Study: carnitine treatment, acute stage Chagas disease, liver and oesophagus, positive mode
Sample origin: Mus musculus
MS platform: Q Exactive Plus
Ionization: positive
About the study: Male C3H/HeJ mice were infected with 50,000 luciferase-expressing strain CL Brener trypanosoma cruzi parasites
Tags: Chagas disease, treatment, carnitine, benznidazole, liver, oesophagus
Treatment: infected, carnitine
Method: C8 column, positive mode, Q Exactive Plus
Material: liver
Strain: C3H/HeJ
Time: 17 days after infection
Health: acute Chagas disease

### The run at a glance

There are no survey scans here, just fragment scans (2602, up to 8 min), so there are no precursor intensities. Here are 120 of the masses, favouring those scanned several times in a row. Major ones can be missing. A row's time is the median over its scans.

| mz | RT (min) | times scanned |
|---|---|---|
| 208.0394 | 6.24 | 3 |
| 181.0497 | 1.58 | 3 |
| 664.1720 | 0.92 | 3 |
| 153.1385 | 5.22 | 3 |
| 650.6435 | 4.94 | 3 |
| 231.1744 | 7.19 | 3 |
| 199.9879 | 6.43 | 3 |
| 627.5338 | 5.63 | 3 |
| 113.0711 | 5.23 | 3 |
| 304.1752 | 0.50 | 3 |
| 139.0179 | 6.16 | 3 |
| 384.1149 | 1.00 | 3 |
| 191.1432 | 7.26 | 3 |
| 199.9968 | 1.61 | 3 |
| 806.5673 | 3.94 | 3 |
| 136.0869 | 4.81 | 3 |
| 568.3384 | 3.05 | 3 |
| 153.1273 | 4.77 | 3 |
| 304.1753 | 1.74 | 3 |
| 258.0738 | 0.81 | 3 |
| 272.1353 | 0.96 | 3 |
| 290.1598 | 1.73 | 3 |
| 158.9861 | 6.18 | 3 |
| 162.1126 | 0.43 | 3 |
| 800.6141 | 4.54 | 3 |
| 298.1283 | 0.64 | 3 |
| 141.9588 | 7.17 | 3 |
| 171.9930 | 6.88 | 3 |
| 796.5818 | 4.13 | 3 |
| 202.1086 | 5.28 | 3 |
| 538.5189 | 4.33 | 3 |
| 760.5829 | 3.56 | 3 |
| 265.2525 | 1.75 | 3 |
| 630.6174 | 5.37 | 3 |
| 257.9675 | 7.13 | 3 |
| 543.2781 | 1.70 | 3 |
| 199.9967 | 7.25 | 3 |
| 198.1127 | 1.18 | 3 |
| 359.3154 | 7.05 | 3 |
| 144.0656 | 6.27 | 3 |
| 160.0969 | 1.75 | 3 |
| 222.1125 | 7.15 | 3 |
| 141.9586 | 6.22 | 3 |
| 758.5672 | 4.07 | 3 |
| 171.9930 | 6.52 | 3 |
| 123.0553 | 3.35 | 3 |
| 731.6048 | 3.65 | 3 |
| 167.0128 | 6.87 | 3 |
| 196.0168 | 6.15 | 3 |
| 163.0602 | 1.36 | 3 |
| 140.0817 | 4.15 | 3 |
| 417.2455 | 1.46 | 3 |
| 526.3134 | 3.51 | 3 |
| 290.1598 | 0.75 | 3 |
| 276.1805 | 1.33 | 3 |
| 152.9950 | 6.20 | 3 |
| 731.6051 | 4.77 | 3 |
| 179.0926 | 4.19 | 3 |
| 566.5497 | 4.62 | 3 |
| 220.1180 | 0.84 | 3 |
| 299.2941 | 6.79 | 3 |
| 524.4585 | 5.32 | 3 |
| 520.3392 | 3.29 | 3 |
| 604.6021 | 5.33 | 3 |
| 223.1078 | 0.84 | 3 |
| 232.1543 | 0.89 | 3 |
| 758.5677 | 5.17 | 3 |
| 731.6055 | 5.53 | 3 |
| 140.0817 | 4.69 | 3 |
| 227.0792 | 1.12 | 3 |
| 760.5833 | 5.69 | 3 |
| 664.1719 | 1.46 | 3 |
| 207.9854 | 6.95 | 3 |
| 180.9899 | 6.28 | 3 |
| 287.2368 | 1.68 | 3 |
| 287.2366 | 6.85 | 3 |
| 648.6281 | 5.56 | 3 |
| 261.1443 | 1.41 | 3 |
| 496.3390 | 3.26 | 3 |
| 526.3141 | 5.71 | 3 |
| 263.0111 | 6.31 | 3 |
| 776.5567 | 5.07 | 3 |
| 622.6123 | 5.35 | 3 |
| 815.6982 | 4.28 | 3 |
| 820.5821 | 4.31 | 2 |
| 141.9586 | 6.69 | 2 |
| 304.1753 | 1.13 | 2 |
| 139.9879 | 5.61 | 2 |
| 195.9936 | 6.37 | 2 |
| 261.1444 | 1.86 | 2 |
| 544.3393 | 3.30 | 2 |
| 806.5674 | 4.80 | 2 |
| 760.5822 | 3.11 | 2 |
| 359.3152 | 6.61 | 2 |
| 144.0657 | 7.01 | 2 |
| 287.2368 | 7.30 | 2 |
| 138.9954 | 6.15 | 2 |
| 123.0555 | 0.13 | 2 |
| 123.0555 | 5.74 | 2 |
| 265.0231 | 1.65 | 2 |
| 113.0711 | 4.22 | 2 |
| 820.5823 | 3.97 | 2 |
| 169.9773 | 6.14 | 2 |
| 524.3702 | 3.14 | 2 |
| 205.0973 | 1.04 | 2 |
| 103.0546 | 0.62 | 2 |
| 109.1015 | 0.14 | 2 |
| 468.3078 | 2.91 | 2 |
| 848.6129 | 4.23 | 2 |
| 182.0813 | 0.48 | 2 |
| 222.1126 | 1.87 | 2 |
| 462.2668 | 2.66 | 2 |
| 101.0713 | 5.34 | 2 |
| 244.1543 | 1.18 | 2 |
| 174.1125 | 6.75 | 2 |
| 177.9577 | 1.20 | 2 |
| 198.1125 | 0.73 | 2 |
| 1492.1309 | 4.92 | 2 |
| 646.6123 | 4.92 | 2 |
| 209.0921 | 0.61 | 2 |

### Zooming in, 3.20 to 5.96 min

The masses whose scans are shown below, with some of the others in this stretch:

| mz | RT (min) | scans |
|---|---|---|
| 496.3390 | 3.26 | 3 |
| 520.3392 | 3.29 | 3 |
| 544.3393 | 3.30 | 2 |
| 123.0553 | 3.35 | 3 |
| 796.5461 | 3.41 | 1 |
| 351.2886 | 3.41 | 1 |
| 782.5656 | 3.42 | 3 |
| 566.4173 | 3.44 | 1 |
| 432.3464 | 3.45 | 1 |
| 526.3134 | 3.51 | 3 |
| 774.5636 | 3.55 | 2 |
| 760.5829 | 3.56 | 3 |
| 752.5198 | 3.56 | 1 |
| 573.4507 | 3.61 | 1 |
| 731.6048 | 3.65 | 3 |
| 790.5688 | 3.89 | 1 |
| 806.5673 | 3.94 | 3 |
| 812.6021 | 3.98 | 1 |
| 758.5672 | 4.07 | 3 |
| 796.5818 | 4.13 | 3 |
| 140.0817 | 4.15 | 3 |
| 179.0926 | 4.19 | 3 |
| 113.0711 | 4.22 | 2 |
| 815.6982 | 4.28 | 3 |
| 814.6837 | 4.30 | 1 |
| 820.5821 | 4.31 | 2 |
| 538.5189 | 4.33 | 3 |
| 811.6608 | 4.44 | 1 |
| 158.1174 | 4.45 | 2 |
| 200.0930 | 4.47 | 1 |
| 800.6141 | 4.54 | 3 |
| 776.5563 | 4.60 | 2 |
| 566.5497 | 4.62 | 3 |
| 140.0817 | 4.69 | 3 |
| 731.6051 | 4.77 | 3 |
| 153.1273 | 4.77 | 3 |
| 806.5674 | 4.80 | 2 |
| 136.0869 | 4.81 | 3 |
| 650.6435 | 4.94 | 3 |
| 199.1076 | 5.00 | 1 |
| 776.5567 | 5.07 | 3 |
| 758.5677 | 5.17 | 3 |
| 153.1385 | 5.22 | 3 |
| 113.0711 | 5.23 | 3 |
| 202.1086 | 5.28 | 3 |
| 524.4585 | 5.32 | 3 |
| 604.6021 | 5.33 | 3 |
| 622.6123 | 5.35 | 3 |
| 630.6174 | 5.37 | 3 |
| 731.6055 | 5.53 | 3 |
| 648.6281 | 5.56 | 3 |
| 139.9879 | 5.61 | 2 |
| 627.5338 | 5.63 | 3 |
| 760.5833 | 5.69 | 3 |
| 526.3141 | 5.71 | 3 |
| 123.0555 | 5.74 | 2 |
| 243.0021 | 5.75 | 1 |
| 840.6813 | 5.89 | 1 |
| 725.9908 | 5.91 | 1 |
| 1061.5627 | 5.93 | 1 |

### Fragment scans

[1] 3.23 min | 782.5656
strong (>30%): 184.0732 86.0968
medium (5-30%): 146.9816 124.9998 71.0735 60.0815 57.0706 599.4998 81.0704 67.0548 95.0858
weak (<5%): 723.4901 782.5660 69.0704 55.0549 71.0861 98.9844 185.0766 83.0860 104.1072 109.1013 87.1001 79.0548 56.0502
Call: Composition C42H82NNaO8P+; not identified further. (p = 0.95).
Peak formulas, by exact mass: m/z 782.5660 C42H82NNaO8P+ precursor; m/z 599.4998 C37H68NaO4+; m/z 146.9816 C2H5NaO4P+; m/z 95.0858 C7H11+; m/z 86.0968 C5H12N+; m/z 81.0704 C6H9+; m/z 67.0548 C5H7+; m/z 60.0815 C3H10N+; m/z 57.0706 C4H9+

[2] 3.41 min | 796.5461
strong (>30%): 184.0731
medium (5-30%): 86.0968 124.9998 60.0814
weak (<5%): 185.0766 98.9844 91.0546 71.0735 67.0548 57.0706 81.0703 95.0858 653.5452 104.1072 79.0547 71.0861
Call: Composition C42H80NNaO9P+; not identified further. This ion alone may not settle the call. (p = 0.91).
Peak formulas, by exact mass: m/z 86.0968 C5H12N+; m/z 60.0814 C3H10N+

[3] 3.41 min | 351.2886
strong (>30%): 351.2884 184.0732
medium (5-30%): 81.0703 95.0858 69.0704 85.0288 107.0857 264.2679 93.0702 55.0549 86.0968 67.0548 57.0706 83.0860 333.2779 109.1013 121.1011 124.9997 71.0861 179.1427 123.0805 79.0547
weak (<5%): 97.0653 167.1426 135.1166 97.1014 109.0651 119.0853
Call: Losses from the precursor: H2O to 333.2779. Fragments with one fitting formula: 135.1166 C10H15+, 121.1011 C9H13+, 119.0853 C9H11+, 109.1013 C8H13+, 109.0651 C7H9O+, 107.0857 C8H11+, 97.1014 C7H13+, 97.0653 C6H9O+, 95.0858 C7H11+, 93.0702 C7H9+, 86.0968 C5H12N+, 85.0288 C4H5O2+, 83.0860 C6H11+, 81.0703 C6H9+, 79.0547 C6H7+, 71.0861 C5H11+, 69.0704 C5H9+, 67.0548 C5H7+, 57.0706 C4H9+, 55.0549 C4H7+. Formula: undetermined. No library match.

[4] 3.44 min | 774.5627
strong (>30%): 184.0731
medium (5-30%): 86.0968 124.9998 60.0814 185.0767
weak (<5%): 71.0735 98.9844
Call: Composition C42H81NO9P+; not identified further. (p = 0.95).
Peak formulas, by exact mass: m/z 184.0731 C5H15NO4P+; m/z 124.9998 C2H6O4P+; m/z 86.0968 C5H12N+; m/z 60.0814 C3H10N+

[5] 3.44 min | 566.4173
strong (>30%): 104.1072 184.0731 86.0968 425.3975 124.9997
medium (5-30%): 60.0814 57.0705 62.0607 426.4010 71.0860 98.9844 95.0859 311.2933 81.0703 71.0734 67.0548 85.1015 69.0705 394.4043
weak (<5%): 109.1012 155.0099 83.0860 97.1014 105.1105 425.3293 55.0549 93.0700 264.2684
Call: Composition C29H61NO7P+; not identified further. (p = 0.99).
Peak formulas, by exact mass: m/z 425.3975 C27H53O3+; m/z 394.4043 C26H52NO+; m/z 184.0731 C5H15NO4P+; m/z 155.0099 C3H8O5P+; m/z 124.9997 C2H6O4P+; m/z 109.1012 C8H13+; m/z 104.1072 C5H14NO+; m/z 98.9844 H4O4P+; m/z 97.1014 C7H13+; m/z 95.0859 C7H11+; m/z 86.0968 C5H12N+; m/z 85.1015 C6H13+; m/z 83.0860 C6H11+; m/z 81.0703 C6H9+; m/z 71.0860 C5H11+; m/z 69.0705 C5H9+; m/z 67.0548 C5H7+; m/z 62.0607 C2H8NO+; m/z 60.0814 C3H10N+; m/z 57.0705 C4H9+

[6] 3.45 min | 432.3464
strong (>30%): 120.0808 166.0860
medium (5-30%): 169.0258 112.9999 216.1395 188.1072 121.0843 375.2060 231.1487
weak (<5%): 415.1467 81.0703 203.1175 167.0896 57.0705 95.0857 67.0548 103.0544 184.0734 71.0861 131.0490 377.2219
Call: C27H45NO3, [M+H]+: CCCCCCCCCCCCCCCCCC(=O)NC(Cc1ccccc1)C(=O)O or an isomer (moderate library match). Branching and double-bond position are not determined by this spectrum.
Peak formulas, by exact mass: m/z 166.0860 C9H12NO2+; m/z 131.0490 C9H7O+; m/z 120.0808 C8H10N+; m/z 103.0544 C8H7+; m/z 95.0857 C7H11+

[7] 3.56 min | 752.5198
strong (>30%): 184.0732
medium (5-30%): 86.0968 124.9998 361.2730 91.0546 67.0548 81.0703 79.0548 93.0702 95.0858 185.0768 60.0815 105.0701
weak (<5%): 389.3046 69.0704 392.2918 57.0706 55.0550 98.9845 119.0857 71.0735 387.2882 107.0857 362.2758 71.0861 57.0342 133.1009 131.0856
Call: Lipid: PC 34:5 (C42H74NO8P, [M+H]+).
Peak formulas, by exact mass: m/z 392.2918 C20H43NO4P+; m/z 389.3046 C25H41O3+; m/z 361.2730 C23H37O3+; m/z 184.0732 C5H15NO4P+; m/z 124.9998 C2H6O4P+; m/z 105.0701 C8H9+; m/z 95.0858 C7H11+; m/z 93.0702 C7H9+; m/z 91.0546 C7H7+; m/z 86.0968 C5H12N+; m/z 81.0703 C6H9+; m/z 79.0548 C6H7+; m/z 69.0704 C5H9+; m/z 67.0548 C5H7+; m/z 60.0815 C3H10N+; m/z 57.0706 C4H9+; m/z 55.0550 C4H7+

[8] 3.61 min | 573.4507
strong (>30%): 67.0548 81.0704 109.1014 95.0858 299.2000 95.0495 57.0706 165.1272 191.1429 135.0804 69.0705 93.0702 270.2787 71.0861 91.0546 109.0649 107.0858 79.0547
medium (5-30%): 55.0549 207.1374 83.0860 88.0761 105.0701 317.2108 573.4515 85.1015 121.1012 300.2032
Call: Fragments with one fitting formula: 121.1012 C9H13+, 109.1014 C8H13+, 107.0858 C8H11+, 105.0701 C8H9+, 95.0858 C7H11+, 95.0495 C6H7O+, 93.0702 C7H9+, 91.0546 C7H7+, 88.0761 C4H10NO+, 85.1015 C6H13+, 83.0860 C6H11+, 81.0704 C6H9+, 79.0547 C6H7+, 71.0861 C5H11+, 69.0705 C5H9+, 67.0548 C5H7+, 57.0706 C4H9+, 55.0549 C4H7+. Possible markers: 91.0546 (benzyl or tropylium). Formula: undetermined. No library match.

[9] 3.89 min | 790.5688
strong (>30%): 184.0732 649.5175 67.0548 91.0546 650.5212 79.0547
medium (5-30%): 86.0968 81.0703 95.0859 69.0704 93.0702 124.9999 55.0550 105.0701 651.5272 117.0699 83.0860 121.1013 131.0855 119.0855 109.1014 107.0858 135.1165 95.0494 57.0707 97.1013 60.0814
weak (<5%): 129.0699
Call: Best ion formula, uncertain: C44H82NNaO7P+. This ion alone may not settle the call. (p = 0.70).
Peak formulas, by exact mass: m/z 135.1165 C10H15+; m/z 131.0855 C10H11+; m/z 129.0699 C10H9+; m/z 121.1013 C9H13+; m/z 119.0855 C9H11+; m/z 117.0699 C9H9+; m/z 109.1014 C8H13+; m/z 107.0858 C8H11+; m/z 105.0701 C8H9+; m/z 97.1013 C7H13+; m/z 95.0859 C7H11+; m/z 95.0494 C6H7O+; m/z 93.0702 C7H9+; m/z 91.0546 C7H7+; m/z 86.0968 C5H12N+; m/z 83.0860 C6H11+; m/z 81.0703 C6H9+; m/z 79.0547 C6H7+; m/z 69.0704 C5H9+; m/z 67.0548 C5H7+; m/z 60.0814 C3H10N+; m/z 57.0707 C4H9+; m/z 55.0550 C4H7+

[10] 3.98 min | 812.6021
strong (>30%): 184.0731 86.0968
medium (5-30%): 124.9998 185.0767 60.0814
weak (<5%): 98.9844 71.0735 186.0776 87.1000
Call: Tentatively the lipid PC 38:4 (C46H84NO8P, [M+H]+). The selected precursor is its M+2 isotope peak. (p = 0.51)

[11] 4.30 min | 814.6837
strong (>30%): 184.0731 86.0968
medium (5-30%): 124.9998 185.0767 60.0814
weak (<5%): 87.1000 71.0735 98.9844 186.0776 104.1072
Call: [M+H]+ of SM 42:2;O2, C47H93N2O6P. The selected precursor is its M+1 isotope peak. (p = 0.93)

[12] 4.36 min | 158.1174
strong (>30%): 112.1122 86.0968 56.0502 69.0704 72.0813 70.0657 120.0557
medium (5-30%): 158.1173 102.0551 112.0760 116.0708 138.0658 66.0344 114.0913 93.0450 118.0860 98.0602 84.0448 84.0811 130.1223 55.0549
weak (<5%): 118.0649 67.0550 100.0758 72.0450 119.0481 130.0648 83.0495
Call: C8H16NO2+; most likely C8H15NO2 as [M+H]+. No structure assigned. (p = 0.84).
Ranked candidates for C8H15NO2 [M+H]+: 12% 2-(ethenylamino)-4-methylpentanoic acid, C=CNC(CC(C)C)C(=O)O; 4% 2-methyl-4-(2-methylpropyl)-1,3-oxazolidin-5-one, CC(C)CC1NC(C)OC1=O; 84% something else
Peak formulas, by exact mass: m/z 158.1173 C8H16NO2+ precursor; m/z 130.1223 C7H16NO+; m/z 118.0860 C5H12NO2+; m/z 116.0708 C5H10NO2+; m/z 114.0913 C6H12NO+; m/z 112.1122 C7H14N+; m/z 112.0760 C6H10NO+; m/z 102.0551 C4H8NO2+; m/z 98.0602 C5H8NO+; m/z 86.0968 C5H12N+; m/z 84.0811 C5H10N+; m/z 84.0448 C4H6NO+; m/z 72.0813 C4H10N+; m/z 70.0657 C4H8N+; m/z 69.0704 C5H9+; m/z 66.0344 C4H4N+; m/z 56.0502 C3H6N+; m/z 55.0549 C4H7+

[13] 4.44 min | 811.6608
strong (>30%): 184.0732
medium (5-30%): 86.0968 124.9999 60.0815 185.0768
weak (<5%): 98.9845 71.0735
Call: Fragments with one fitting formula: 86.0968 C5H12N+, 60.0815 C3H10N+. Formula: undetermined. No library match.

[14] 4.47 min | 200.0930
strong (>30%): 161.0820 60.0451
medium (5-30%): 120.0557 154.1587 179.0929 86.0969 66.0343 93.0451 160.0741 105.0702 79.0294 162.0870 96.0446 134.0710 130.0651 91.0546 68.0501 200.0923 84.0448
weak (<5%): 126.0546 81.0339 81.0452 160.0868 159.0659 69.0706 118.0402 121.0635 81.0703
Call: Best ion formula, uncertain: C10H10N5+. This spectrum alone may not be enough to confirm it. (p = 0.82).
Ranked candidates for C10H9N5 [M+H]+: 20% 6-methyl-2-(2-methylimidazol-1-yl)pyrimidine-4-carbonitrile, Cc1cc(C#N)nc(-n2ccnc2C)n1; 80% something else
Peak formulas, by exact mass: m/z 200.0923 C10H10N5+ precursor; m/z 161.0820 C8H9N4+; m/z 134.0710 C7H8N3+; m/z 120.0557 C6H6N3+; m/z 93.0451 C5H5N2+; m/z 91.0546 C7H7+; m/z 79.0294 C4H3N2+; m/z 68.0501 C4H6N+; m/z 66.0343 C4H4N+

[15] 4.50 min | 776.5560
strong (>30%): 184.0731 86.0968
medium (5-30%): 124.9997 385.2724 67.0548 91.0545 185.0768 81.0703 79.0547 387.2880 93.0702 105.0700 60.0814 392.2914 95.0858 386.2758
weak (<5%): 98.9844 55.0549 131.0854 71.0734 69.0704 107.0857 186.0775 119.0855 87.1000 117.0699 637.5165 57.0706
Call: Best ion formula, uncertain: C45H79NO7P+. (p = 0.85).
Peak formulas, by exact mass: m/z 392.2914 C20H43NO4P+; m/z 184.0731 C5H15NO4P+; m/z 124.9997 C2H6O4P+; m/z 105.0700 C8H9+; m/z 98.9844 H4O4P+; m/z 95.0858 C7H11+; m/z 93.0702 C7H9+; m/z 91.0545 C7H7+; m/z 86.0968 C5H12N+; m/z 81.0703 C6H9+; m/z 79.0547 C6H7+; m/z 67.0548 C5H7+; m/z 60.0814 C3H10N+; m/z 55.0549 C4H7+

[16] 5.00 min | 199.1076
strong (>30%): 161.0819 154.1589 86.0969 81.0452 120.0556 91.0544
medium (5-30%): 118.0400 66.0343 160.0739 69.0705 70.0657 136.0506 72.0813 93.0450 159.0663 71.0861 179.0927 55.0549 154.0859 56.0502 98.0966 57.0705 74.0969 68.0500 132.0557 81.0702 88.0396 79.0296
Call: Best ion formula, uncertain: C9H15N2O3+. (p = 0.84).
Ranked candidates for C9H14N2O3 [M+H]+: 35% Metharbital, CCC1(CC)C(=O)NC(=O)N(C)C1=O; 65% something else
Peak formulas, by exact mass: m/z 154.0859 C8H12NO2+; m/z 98.0966 C6H12N+; m/z 93.0450 C5H5N2+; m/z 91.0544 C7H7+; m/z 88.0396 C3H6NO2+; m/z 86.0969 C5H12N+; m/z 81.0702 C6H9+; m/z 81.0452 C4H5N2+; m/z 79.0296 C4H3N2+; m/z 74.0969 C4H12N+; m/z 72.0813 C4H10N+; m/z 71.0861 C5H11+; m/z 70.0657 C4H8N+; m/z 69.0705 C5H9+; m/z 68.0500 C4H6N+; m/z 66.0343 C4H4N+; m/z 57.0705 C4H9+; m/z 56.0502 C3H6N+; m/z 55.0549 C4H7+

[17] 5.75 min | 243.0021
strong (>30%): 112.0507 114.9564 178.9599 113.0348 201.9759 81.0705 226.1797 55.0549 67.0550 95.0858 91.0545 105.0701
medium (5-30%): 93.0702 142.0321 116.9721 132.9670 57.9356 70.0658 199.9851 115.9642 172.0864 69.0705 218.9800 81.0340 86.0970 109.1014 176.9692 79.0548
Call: Formula: undetermined. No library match.

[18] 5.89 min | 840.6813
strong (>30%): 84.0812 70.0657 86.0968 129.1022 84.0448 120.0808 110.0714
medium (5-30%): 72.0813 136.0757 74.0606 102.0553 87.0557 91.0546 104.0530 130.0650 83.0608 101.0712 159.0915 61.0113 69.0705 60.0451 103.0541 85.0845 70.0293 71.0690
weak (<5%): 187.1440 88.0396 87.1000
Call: Fragments with one fitting formula: 159.0915 C10H11N2+, 130.0650 C9H8N+, 120.0808 C8H10N+, 110.0714 C5H8N3+, 103.0541 C8H7+, 102.0553 C4H8NO2+, 101.0712 C4H9N2O+, 91.0546 C7H7+, 87.0557 C3H7N2O+, 86.0968 C5H12N+, 84.0812 C5H10N+, 84.0448 C4H6NO+, 83.0608 C4H7N2+, 74.0606 C3H8NO+, 72.0813 C4H10N+, 70.0657 C4H8N+, 70.0293 C3H4NO+, 69.0705 C5H9+, 60.0451 C2H6NO+. Possible markers: 120.0808 (phenylalanine immonium), 110.0714 (histidine immonium), 84.0812 (lysine or pipecolate immonium). Formula: undetermined. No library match.

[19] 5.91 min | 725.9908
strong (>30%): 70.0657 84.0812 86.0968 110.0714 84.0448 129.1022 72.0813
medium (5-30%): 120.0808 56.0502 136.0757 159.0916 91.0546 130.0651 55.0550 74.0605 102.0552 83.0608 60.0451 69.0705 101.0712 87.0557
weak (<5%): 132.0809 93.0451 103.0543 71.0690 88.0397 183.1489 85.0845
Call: Fragments with one fitting formula: 159.0916 C10H11N2+, 130.0651 C9H8N+, 120.0808 C8H10N+, 110.0714 C5H8N3+, 102.0552 C4H8NO2+, 101.0712 C4H9N2O+, 91.0546 C7H7+, 87.0557 C3H7N2O+, 86.0968 C5H12N+, 84.0812 C5H10N+, 84.0448 C4H6NO+, 83.0608 C4H7N2+, 74.0605 C3H8NO+, 72.0813 C4H10N+, 70.0657 C4H8N+, 69.0705 C5H9+, 60.0451 C2H6NO+, 56.0502 C3H6N+, 55.0550 C4H7+. Possible markers: 120.0808 (phenylalanine immonium), 110.0714 (histidine immonium), 86.0968 (leucine or isoleucine immonium). Formula: undetermined. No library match.

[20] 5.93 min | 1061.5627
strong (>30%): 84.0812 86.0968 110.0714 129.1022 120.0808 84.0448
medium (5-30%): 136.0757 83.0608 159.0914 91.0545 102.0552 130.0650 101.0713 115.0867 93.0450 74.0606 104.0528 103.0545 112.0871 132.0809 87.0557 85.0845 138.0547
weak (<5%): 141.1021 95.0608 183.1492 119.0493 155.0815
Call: Fragments with one fitting formula: 159.0914 C10H11N2+, 132.0809 C9H10N+, 130.0650 C9H8N+, 120.0808 C8H10N+, 115.0867 C5H11N2O+, 112.0871 C5H10N3+, 110.0714 C5H8N3+, 103.0545 C8H7+, 102.0552 C4H8NO2+, 101.0713 C4H9N2O+, 93.0450 C5H5N2+, 91.0545 C7H7+, 87.0557 C3H7N2O+, 86.0968 C5H12N+, 84.0812 C5H10N+, 84.0448 C4H6NO+, 83.0608 C4H7N2+, 74.0606 C3H8NO+. Possible markers: 120.0808 (phenylalanine immonium), 110.0714 (histidine immonium), 86.0968 (leucine or isoleucine immonium). Formula: undetermined. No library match.

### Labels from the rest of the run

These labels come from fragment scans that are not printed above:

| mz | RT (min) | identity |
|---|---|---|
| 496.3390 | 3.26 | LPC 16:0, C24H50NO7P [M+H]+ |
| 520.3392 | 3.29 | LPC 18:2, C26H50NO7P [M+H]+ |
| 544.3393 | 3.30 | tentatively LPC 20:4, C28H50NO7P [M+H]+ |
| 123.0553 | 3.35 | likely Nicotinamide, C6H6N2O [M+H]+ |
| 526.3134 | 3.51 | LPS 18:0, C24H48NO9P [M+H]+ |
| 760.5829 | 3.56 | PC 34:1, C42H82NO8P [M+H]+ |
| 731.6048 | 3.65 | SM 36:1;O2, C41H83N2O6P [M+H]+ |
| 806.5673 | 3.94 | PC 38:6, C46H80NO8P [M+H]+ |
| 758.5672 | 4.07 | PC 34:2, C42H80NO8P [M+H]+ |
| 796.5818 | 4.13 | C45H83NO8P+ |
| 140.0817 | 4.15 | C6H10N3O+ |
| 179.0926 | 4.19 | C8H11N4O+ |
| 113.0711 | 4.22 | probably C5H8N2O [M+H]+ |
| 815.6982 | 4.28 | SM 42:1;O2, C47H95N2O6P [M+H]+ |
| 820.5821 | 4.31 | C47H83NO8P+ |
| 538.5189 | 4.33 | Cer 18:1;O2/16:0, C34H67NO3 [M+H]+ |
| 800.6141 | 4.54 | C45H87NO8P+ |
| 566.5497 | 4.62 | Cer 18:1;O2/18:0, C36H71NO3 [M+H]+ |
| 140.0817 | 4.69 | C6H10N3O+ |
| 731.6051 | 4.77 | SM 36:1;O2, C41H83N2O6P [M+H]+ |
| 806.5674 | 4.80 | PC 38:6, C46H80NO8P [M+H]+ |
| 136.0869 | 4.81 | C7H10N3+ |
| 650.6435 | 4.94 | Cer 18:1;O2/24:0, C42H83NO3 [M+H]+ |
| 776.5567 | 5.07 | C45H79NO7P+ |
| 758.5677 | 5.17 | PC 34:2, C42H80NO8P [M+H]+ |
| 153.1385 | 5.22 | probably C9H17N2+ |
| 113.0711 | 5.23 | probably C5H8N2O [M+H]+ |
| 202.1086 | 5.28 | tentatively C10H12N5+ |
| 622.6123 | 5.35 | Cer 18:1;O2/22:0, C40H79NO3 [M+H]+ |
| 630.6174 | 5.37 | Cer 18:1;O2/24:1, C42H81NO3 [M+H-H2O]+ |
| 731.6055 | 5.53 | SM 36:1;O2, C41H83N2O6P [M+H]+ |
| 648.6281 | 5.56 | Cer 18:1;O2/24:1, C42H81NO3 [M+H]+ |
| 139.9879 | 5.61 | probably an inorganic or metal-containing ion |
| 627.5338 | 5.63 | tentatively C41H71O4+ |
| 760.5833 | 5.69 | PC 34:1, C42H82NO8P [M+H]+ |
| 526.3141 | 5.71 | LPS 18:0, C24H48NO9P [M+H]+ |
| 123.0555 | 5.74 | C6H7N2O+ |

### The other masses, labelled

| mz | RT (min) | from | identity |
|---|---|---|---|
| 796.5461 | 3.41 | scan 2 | probably C42H80NNaO9P+ |
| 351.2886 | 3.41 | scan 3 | not assigned |
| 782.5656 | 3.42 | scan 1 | C42H82NNaO8P+ |
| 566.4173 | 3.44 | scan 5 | C29H61NO7P+ |
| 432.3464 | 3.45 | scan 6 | tentatively CCCCCCCCCCCCCCCCCC(=O)NC(Cc1ccccc1)C(=O)O or an isomer, C27H45NO3 [M+H]+ |
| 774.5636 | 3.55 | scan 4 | C42H81NO9P+ |
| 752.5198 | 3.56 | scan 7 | PC 34:5, C42H74NO8P [M+H]+ |
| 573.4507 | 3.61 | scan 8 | not assigned |
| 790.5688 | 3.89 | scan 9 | tentatively C44H82NNaO7P+ |
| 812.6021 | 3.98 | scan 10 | perhaps an isotope peak of C46H85NO8P+ |
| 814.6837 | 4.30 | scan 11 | perhaps an isotope peak of C47H94N2O6P+ |
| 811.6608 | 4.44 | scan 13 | not assigned |
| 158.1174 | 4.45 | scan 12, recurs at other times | probably C8H15NO2 [M+H]+ (perhaps background, or a peak's tail) |
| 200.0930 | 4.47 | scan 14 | tentatively C10H10N5+ |
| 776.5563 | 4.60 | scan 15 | tentatively C45H79NO7P+ |
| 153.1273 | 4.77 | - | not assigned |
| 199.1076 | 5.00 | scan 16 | tentatively C9H15N2O3+ |
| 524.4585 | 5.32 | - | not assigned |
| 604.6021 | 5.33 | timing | probably [M+H-H2O]+ of the molecule that gives 622.6123 (Cer 18:1;O2/22:0) |
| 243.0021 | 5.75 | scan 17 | not assigned |
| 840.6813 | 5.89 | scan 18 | not assigned |
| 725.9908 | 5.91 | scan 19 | not assigned |
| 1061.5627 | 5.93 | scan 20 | not assigned |

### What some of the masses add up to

- At 5.35 min, 2 masses probably come from one molecule, Cer 18:1;O2/22:0 (C40H79NO3): 622.6123 [M+H]+ and 604.6021 [M+H-H2O]+.